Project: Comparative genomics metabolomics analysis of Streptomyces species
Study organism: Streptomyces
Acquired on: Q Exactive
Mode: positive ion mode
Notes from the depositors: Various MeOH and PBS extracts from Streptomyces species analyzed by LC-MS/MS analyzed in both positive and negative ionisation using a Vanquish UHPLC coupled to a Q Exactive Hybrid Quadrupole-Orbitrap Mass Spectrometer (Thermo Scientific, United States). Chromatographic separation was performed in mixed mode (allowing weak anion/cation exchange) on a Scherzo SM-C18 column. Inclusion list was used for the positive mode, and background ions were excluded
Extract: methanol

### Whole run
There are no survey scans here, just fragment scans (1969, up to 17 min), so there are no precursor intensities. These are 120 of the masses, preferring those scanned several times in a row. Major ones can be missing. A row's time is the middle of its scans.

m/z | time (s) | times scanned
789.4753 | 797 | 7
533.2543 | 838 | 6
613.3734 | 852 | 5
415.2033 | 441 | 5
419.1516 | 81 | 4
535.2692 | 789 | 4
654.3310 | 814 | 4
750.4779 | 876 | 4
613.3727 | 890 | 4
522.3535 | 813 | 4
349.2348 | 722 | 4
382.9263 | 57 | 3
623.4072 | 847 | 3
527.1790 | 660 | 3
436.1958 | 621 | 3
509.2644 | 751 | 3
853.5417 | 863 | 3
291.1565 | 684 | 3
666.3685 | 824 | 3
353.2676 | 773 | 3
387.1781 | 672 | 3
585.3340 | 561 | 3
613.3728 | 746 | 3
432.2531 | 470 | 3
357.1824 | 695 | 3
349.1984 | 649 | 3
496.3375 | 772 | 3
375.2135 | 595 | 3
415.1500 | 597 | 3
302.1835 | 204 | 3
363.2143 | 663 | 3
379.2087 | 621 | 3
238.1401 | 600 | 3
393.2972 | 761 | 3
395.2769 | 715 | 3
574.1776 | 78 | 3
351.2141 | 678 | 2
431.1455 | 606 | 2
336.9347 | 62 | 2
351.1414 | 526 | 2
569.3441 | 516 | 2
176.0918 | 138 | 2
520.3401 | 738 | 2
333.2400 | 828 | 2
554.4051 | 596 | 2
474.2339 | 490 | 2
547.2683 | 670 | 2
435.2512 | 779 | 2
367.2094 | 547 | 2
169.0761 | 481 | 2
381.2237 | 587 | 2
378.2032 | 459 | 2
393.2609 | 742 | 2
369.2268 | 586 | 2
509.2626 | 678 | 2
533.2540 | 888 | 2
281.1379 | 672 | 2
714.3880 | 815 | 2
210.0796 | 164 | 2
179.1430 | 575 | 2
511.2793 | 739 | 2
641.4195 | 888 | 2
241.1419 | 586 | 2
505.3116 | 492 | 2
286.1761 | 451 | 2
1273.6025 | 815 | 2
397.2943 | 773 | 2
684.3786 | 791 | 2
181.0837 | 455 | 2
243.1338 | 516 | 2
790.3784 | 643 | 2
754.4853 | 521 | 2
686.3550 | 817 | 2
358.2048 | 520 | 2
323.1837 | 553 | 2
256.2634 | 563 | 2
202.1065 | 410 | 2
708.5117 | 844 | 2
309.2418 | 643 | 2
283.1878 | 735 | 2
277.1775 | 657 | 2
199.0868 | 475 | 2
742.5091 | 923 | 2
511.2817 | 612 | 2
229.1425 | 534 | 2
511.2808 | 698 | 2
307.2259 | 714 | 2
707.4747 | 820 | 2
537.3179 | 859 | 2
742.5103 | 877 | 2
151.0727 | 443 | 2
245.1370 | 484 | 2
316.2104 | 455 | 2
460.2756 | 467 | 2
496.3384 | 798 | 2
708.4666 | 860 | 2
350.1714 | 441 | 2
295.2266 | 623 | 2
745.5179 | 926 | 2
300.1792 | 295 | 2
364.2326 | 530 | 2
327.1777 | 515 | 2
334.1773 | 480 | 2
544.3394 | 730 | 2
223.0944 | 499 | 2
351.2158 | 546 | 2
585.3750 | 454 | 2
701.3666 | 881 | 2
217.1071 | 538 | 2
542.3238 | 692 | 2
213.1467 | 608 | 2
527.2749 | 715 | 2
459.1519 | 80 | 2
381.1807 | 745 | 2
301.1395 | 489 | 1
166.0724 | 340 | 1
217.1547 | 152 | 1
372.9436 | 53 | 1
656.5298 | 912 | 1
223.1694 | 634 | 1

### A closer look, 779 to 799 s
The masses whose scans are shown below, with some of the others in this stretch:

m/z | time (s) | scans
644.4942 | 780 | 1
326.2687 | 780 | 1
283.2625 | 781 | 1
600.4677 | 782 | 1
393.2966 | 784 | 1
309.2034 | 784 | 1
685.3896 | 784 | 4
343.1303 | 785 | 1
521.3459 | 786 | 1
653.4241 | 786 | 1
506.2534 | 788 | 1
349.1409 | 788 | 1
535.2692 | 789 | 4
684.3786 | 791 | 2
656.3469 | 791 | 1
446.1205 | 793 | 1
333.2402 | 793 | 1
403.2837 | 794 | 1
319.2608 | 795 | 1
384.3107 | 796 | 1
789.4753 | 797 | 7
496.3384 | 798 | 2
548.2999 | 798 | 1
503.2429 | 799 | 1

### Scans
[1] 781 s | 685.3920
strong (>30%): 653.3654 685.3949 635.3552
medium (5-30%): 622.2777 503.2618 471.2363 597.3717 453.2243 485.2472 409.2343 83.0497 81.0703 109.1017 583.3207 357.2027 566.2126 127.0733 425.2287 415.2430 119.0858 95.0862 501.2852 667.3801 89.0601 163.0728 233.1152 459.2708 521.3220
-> C37H58NaO10+; most likely C37H58O10 as [M+Na]+. No structure assigned. This scan alone may not settle the call.
Peak formulas, by exact mass: 81.0703 C6H9+ | 83.0497 C5H7O+ | 95.0862 C7H11+ | 109.1017 C8H13+ | 119.0858 C9H11+ | 127.0733 C5H12NaO2+ | 163.0728 C8H12NaO2+ | 233.1152 C12H18NaO3+ | 453.2243 C25H34NaO6+ | 471.2363 C25H36NaO7+ | 501.2852 C29H41O7+ (loss of C8H17NaO3) | 503.2618 C26H40NaO8+ (loss of C11H18O2) | 653.3654 C36H54NaO9+ (loss of CH4O) | 685.3949 C37H58NaO10+ precursor

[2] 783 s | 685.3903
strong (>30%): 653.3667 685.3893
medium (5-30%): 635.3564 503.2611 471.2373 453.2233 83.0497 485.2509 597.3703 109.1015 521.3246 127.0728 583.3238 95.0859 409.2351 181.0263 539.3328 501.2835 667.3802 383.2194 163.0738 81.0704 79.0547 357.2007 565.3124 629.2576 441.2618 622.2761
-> Mass differences fit CH4O to 653.3667. Fragments with one fitting formula: 109.1015 C8H13+, 95.0859 C7H11+, 83.0497 C5H7O+, 81.0704 C6H9+, 79.0547 C6H7+. No confident formula. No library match.

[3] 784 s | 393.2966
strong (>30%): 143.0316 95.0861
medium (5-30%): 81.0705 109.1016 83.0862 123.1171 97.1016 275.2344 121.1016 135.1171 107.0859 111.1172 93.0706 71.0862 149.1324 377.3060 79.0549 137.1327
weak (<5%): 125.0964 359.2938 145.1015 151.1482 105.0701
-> Fragments with one fitting formula: 149.1324 C11H17+, 137.1327 C10H17+, 135.1171 C10H15+, 123.1171 C9H15+, 121.1016 C9H13+, 111.1172 C8H15+, 109.1016 C8H13+, 107.0859 C8H11+, 97.1016 C7H13+, 95.0861 C7H11+, 81.0705 C6H9+, 79.0549 C6H7+. No confident formula. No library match.

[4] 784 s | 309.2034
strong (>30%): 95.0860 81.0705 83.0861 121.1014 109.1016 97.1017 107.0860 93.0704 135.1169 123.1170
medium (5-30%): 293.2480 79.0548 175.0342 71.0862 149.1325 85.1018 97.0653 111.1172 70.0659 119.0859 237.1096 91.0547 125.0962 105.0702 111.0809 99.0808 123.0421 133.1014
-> Fragments with one fitting formula: 125.0962 C8H13O+, 123.1170 C9H15+, 111.1172 C8H15+, 111.0809 C7H11O+, 109.1016 C8H13+, 107.0860 C8H11+, 105.0702 C8H9+, 99.0808 C6H11O+, 97.1017 C7H13+, 97.0653 C6H9O+, 95.0860 C7H11+, 93.0704 C7H9+, 91.0547 C7H7+, 85.1018 C6H13+, 83.0861 C6H11+, 81.0705 C6H9+, 79.0548 C6H7+. No confident formula. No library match.

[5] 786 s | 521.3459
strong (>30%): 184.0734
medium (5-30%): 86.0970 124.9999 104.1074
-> Fragments with one fitting formula: 104.1074 C5H14NO+, 86.0970 C5H12N+. No confident formula. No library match.

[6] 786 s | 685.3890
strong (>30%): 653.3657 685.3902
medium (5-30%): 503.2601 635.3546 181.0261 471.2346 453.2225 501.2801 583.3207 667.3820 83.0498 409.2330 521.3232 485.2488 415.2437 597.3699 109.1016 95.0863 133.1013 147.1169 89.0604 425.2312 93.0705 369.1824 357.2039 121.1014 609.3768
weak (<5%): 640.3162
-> Mass differences fit CH4O to 653.3657. Fragments with one fitting formula: 147.1169 C11H15+, 133.1013 C10H13+, 121.1014 C9H13+, 109.1016 C8H13+, 93.0705 C7H9+, 89.0604 C4H9O2+, 83.0498 C5H7O+. No confident formula. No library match.

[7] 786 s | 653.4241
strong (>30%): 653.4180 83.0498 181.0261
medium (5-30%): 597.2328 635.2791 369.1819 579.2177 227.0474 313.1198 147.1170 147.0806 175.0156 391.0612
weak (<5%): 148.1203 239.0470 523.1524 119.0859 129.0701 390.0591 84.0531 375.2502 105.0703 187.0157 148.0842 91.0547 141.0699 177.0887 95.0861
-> Fragments with one fitting formula: 147.1170 C11H15+, 141.0699 C11H9+, 129.0701 C10H9+, 119.0859 C9H11+, 105.0703 C8H9+, 95.0861 C7H11+, 91.0547 C7H7+, 83.0498 C5H7O+. No confident formula. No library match.

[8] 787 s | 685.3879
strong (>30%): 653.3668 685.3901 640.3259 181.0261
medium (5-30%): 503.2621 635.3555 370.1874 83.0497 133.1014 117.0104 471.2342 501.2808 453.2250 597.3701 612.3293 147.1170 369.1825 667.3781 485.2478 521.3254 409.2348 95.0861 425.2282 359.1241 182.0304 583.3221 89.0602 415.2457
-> Fragments with one fitting formula: 147.1170 C11H15+, 133.1014 C10H13+, 95.0861 C7H11+, 89.0602 C4H9O2+, 83.0497 C5H7O+. No confident formula. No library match.

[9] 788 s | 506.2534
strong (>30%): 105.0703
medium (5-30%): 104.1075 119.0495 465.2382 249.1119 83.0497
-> Best ion formula, uncertain: C30H36NO6+.
Peak formulas, by exact mass: 83.0497 C5H7O+ | 105.0703 C8H9+ | 119.0495 C8H7O+ | 249.1119 C14H17O4+

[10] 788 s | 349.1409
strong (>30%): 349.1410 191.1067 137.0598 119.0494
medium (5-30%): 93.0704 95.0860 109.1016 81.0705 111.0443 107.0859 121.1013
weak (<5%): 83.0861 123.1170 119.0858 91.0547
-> Fragments with one fitting formula: 121.1013 C9H13+, 111.0443 C6H7O2+, 109.1016 C8H13+, 107.0859 C8H11+, 95.0860 C7H11+, 93.0704 C7H9+, 83.0861 C6H11+, 81.0705 C6H9+. Tentative formulas, best first: C15H26O7P+ 0.50; C20H22NaO4+ 0.14. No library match.

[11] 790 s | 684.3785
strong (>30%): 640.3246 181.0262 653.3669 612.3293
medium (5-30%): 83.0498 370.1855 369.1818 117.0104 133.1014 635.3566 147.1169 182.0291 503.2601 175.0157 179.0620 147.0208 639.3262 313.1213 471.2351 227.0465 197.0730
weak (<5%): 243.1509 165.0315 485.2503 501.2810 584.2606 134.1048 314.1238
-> Fragments with one fitting formula: 147.1169 C11H15+, 133.1014 C10H13+, 83.0498 C5H7O+. No confident formula. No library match.

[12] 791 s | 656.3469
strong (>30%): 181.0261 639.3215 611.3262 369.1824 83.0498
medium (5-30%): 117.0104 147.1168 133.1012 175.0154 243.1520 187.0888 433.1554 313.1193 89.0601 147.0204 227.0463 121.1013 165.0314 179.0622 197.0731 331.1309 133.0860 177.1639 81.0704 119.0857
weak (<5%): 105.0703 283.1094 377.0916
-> Mass differences fit NH3 to 639.3215, CH3NO to 611.3262. Fragments with one fitting formula: 147.1168 C11H15+, 133.1012 C10H13+, 133.0860 C6H13O3+, 121.1013 C9H13+, 119.0857 C9H11+, 89.0601 C4H9O2+, 83.0498 C5H7O+, 81.0704 C6H9+. No confident formula. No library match.

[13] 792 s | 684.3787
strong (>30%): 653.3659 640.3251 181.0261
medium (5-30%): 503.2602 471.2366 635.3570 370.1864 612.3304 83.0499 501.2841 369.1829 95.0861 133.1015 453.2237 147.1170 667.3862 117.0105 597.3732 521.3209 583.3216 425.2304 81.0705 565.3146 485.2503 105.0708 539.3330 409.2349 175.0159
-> Fragments with one fitting formula: 147.1170 C11H15+, 133.1015 C10H13+, 95.0861 C7H11+, 81.0705 C6H9+. No confident formula. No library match.

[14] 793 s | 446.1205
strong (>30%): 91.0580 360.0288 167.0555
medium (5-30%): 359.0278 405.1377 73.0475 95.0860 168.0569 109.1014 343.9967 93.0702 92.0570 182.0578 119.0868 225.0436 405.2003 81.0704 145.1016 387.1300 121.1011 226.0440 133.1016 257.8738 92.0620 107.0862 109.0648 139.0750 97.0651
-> Reads as siloxane background ion. This scan alone may not settle the call.

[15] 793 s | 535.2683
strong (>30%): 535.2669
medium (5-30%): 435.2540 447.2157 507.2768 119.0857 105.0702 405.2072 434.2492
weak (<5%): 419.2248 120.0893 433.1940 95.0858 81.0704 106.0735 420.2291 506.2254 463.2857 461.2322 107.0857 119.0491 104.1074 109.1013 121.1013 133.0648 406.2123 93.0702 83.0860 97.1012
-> Fragments with one fitting formula: 121.1013 C9H13+, 119.0857 C9H11+, 109.1013 C8H13+, 107.0857 C8H11+, 105.0702 C8H9+, 104.1074 C5H14NO+, 97.1012 C7H13+, 95.0858 C7H11+, 93.0702 C7H9+, 83.0860 C6H11+, 81.0704 C6H9+. No confident formula. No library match.

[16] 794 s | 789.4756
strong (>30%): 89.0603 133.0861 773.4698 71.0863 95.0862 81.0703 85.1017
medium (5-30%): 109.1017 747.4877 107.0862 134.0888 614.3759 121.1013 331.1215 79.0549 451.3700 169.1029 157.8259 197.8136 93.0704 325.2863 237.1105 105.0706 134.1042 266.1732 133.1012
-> [M+Na]+ of C42H70O12; a weak lead is COC1CC(CC2CCC(C)C(C(C)C(=O)O)O2)OC2(OC(C)(C3CCC(C)(C4OC(C5OC(O)(COC(C)=O)C(C)CC5C)CC4C)O3)CC2C)C1C or something close to it. Another ion of the same compound would help confirm this.
Peak formulas, by exact mass: 71.0863 C5H11+ | 79.0549 C6H7+ | 81.0703 C6H9+ | 85.1017 C6H13+ | 93.0704 C7H9+ | 95.0862 C7H11+ | 105.0706 C8H9+ | 107.0862 C8H11+ | 109.1017 C8H13+ | 121.1013 C9H13+ | 133.1012 C10H13+ | 237.1105 C11H18NaO4+

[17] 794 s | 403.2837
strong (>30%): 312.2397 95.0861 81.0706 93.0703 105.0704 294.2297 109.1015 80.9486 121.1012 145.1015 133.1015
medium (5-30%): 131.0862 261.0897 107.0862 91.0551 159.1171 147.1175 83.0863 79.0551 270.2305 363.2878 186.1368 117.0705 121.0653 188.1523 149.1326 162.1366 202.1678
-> Composition C25H39O4+; not identified further.
Peak formulas, by exact mass: 79.0551 C6H7+ | 81.0706 C6H9+ | 83.0863 C6H11+ | 91.0551 C7H7+ | 93.0703 C7H9+ | 95.0861 C7H11+ | 105.0704 C8H9+ | 107.0862 C8H11+ | 109.1015 C8H13+ | 117.0705 C9H9+ | 121.0653 C8H9O+ | 121.1012 C9H13+ | 131.0862 C10H11+ | 133.1015 C10H13+ | 145.1015 C11H13+ | 147.1175 C11H15+ | 149.1326 C11H17+ | 159.1171 C12H15+

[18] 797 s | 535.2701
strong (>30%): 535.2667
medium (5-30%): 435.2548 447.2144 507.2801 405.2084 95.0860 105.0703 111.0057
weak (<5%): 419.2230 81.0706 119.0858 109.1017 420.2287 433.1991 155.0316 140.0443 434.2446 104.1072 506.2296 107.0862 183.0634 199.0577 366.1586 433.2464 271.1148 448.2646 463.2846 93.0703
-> Fragments with one fitting formula: 119.0858 C9H11+, 109.1017 C8H13+, 107.0862 C8H11+, 105.0703 C8H9+, 104.1072 C5H14NO+, 95.0860 C7H11+, 93.0703 C7H9+, 81.0706 C6H9+. No confident formula. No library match.

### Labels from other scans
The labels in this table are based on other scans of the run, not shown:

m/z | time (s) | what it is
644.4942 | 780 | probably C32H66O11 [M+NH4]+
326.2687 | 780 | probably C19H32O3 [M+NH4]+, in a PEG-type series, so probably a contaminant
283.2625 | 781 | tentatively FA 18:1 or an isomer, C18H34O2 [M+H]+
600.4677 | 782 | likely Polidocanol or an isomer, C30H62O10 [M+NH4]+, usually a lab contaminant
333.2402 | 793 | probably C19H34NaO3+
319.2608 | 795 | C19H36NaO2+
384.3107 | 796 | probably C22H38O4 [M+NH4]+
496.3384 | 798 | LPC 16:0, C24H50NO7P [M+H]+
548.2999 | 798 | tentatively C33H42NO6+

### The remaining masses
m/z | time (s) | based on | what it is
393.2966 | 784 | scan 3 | no label
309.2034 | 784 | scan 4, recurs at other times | no label (perhaps background, or a peak's tail)
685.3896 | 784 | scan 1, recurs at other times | probably C37H58O10 [M+Na]+ (perhaps background, or a peak's tail)
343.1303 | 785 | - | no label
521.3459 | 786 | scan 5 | no label
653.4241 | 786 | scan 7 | no label
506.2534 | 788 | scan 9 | tentatively C30H36NO6+
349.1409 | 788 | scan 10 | no label
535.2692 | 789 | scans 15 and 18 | no label
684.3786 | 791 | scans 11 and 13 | no label
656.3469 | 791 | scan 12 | no label
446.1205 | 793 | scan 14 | probably a siloxane background ion
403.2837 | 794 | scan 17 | C25H39O4+
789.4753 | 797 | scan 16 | tentatively COC1CC(CC2CCC(C)C(C(C)C(=O)O)O2)OC2(OC(C)(C3CCC(C)(C4OC(C5OC(O)(COC(C)=O)C(C)CC5C)CC4C)O3)CC2C)C1C or an isomer, C42H70O12 [M+Na]+
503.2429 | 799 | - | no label